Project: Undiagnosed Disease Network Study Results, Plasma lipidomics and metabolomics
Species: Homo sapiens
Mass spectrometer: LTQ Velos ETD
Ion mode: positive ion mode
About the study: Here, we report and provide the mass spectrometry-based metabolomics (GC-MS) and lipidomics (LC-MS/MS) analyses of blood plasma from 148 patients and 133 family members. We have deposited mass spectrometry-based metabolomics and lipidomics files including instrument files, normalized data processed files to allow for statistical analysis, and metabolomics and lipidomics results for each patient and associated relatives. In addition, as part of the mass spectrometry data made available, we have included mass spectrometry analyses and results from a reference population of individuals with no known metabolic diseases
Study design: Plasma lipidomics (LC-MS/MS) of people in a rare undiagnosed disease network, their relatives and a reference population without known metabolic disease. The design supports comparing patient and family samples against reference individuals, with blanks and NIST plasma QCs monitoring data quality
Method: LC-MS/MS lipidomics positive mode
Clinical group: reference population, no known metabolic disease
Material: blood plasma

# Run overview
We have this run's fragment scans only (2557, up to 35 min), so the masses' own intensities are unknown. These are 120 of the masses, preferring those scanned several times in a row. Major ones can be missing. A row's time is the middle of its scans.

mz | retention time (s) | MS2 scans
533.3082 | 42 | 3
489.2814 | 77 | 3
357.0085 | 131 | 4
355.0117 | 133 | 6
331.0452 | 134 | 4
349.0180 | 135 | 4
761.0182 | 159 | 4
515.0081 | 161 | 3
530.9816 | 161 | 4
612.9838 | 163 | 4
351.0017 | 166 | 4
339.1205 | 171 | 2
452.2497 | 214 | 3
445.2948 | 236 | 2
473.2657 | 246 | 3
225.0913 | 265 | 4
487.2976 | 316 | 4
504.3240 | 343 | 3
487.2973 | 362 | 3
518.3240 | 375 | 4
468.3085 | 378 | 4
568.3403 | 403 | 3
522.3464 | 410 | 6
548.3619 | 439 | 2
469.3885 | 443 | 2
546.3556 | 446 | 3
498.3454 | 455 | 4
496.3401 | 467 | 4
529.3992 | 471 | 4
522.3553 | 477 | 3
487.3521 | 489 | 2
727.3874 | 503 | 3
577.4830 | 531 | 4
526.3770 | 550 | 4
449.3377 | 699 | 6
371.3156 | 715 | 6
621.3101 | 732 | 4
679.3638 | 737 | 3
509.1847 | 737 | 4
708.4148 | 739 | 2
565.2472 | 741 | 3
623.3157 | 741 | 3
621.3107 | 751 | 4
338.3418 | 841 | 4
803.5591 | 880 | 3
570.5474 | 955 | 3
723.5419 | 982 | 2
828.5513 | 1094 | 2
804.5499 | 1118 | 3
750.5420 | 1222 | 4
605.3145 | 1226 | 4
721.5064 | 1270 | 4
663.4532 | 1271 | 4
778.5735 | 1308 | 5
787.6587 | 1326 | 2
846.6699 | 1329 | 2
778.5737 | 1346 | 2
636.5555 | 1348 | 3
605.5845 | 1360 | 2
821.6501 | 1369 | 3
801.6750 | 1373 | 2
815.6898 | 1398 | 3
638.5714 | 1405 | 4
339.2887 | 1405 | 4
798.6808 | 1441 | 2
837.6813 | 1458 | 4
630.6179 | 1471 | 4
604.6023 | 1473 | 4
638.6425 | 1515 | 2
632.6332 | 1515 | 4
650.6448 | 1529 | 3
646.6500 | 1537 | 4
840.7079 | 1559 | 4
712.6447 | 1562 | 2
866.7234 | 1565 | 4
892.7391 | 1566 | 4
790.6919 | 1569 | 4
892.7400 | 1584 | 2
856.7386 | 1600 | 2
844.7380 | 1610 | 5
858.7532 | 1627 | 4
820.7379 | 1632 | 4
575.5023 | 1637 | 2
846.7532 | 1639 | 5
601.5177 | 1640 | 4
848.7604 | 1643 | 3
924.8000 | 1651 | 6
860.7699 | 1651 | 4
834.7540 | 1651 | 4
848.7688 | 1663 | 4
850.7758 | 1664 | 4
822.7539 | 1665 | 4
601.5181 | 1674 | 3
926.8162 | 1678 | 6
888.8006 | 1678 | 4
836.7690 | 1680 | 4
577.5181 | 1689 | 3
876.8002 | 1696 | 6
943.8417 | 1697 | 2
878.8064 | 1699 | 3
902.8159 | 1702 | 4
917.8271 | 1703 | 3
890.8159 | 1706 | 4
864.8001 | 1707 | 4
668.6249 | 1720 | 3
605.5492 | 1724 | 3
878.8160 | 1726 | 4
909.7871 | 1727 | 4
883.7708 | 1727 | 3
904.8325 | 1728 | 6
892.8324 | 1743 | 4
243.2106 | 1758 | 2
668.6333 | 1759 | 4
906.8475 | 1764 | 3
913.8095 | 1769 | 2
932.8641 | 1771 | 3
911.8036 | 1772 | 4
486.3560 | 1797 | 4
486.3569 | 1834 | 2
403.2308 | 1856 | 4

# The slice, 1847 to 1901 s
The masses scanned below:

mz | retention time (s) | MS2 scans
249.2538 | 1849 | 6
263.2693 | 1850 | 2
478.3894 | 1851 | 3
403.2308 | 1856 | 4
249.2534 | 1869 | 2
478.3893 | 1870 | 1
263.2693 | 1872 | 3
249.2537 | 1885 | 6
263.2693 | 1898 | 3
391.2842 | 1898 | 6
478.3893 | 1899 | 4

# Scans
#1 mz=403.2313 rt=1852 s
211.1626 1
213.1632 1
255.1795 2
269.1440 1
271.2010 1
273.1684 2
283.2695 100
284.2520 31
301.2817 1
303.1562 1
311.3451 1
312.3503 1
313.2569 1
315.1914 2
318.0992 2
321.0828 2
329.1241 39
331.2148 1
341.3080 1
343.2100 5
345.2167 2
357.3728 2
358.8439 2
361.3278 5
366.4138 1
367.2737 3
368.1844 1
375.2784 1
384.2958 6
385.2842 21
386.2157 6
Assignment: Tentative composition C20H35O8+. This scan alone may not settle the call.

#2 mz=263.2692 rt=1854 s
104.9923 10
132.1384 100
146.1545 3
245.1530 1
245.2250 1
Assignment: Tentative composition C14H35N2O2+.
Peaks: 132.1384 C7H18NO+ (loss of C7H17NO)

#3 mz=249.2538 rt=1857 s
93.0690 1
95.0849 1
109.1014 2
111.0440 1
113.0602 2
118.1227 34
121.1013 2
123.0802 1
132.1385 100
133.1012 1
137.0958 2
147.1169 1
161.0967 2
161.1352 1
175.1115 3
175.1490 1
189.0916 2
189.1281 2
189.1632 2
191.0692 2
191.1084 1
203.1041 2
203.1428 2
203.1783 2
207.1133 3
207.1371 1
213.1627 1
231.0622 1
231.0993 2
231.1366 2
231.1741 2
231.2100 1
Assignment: Low-mass fragments fit 132.1385 C7H18NO+, 118.1227 C6H16NO+. No formula scored well. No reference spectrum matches.

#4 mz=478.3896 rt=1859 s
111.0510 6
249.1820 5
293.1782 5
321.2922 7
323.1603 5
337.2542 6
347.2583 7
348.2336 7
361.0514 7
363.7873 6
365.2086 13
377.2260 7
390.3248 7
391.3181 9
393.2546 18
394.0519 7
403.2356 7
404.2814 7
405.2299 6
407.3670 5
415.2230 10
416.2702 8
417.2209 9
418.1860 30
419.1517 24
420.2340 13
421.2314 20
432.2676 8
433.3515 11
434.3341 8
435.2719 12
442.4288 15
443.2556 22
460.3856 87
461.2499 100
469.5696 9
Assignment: Tentative composition C29H52NO4+. This scan alone may not settle the call.

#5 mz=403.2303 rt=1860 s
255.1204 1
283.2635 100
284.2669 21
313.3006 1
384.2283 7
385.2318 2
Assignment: Ranked ion formulas (unconfirmed): C24H35O3S+, score 0.22. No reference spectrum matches.

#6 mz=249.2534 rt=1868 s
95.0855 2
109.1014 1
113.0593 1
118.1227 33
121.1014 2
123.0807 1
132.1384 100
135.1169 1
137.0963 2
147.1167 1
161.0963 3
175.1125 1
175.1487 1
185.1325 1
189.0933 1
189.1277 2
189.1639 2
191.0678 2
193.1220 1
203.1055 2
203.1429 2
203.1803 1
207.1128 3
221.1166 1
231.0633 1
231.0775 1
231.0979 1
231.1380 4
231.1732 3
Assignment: Low-mass fragments fit 132.1384 C7H18NO+, 118.1227 C6H16NO+. No formula scored well. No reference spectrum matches.

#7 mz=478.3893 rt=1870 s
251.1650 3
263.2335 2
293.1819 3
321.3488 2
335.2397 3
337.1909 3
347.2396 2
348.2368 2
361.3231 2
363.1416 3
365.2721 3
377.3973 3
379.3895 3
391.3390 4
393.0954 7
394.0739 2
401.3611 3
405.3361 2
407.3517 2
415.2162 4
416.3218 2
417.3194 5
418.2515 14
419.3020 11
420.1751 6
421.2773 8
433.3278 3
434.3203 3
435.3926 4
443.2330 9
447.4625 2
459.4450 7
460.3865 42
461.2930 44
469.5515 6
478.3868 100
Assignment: Tentative composition C29H52NO4+. This scan alone may not settle the call.

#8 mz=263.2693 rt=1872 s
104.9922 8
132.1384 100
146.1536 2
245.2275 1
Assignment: Tentative composition C14H35N2O2+.
Peaks: 132.1384 C7H18NO+ (loss of C7H17NO)

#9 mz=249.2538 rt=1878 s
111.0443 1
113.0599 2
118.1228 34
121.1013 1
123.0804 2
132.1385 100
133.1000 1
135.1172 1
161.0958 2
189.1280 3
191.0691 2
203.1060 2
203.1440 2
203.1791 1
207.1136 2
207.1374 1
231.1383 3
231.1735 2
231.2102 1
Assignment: Low-mass fragments fit 132.1385 C7H18NO+, 118.1228 C6H16NO+. No formula scored well. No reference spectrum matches.

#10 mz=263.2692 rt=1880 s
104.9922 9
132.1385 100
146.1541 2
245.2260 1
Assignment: Tentative composition C14H35N2O2+.
Peaks: 132.1385 C7H18NO+ (loss of C7H17NO)

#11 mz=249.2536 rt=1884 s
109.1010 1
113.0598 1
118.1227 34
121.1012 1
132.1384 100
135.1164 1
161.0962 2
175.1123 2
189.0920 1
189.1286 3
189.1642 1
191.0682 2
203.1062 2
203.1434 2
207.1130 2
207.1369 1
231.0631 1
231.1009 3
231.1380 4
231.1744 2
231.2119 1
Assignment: Low-mass fragments fit 132.1384 C7H18NO+, 118.1227 C6H16NO+. No formula scored well. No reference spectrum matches.

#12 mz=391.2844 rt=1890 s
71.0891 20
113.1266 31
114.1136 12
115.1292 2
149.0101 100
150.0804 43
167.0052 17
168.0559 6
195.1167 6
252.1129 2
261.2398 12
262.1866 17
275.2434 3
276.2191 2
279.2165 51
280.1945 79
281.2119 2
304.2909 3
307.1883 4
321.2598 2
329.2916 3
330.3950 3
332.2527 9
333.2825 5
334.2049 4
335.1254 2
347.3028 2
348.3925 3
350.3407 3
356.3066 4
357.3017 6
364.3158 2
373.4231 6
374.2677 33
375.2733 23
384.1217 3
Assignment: Tentative composition C24H39O4+. This scan alone may not settle the call. Much of the strong signal is not assigned to this ion.

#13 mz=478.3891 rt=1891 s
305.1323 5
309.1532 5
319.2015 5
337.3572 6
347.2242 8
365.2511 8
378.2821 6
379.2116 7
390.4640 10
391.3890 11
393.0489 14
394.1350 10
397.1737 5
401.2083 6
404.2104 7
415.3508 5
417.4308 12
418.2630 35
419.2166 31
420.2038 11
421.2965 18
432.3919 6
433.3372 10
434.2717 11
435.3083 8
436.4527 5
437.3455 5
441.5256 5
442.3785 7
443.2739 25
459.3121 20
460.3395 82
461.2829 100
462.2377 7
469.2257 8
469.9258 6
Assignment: Tentative composition C29H52NO4+.

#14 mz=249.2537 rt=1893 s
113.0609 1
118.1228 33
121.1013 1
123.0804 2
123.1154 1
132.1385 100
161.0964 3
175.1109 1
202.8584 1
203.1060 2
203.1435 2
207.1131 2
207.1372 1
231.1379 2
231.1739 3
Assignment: Low-mass fragments fit 132.1385 C7H18NO+, 118.1228 C6H16NO+. No formula scored well. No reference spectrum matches.

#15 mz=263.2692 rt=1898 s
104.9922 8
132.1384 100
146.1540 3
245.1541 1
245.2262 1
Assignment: Tentative composition C14H35N2O2+.
Peaks: 132.1384 C7H18NO+ (loss of C7H17NO)

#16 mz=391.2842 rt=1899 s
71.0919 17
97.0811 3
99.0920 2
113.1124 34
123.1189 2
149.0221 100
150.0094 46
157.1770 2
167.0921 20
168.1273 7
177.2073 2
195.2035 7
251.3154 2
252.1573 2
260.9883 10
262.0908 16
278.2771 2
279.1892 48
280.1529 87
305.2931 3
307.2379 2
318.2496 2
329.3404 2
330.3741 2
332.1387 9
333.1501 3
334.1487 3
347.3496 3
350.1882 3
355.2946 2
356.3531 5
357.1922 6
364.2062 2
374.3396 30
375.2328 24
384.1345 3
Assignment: Tentative composition C24H39O4+.

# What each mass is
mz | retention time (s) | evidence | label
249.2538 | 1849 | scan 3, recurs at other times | unknown (perhaps background, or a peak's tail)
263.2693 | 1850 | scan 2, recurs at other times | tentatively C14H35N2O2+ (perhaps background, or a peak's tail)
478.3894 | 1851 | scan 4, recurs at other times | tentatively C29H52NO4+ (perhaps background, or a peak's tail)
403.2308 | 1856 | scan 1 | tentatively C20H35O8+
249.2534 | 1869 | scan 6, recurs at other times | unknown (perhaps background, or a peak's tail)
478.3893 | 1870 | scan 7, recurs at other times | tentatively C29H52NO4+ (perhaps background, or a peak's tail)
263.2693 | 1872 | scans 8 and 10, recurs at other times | tentatively C14H35N2O2+ (perhaps background, or a peak's tail)
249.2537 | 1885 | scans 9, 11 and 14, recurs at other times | unknown (perhaps background, or a peak's tail)
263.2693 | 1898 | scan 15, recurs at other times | tentatively C14H35N2O2+ (perhaps background, or a peak's tail)
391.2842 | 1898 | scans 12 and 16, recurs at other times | tentatively C24H39O4+ (the spectrum may be mixed) (perhaps background, or a peak's tail)
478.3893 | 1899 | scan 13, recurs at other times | tentatively C29H52NO4+ (perhaps background, or a peak's tail)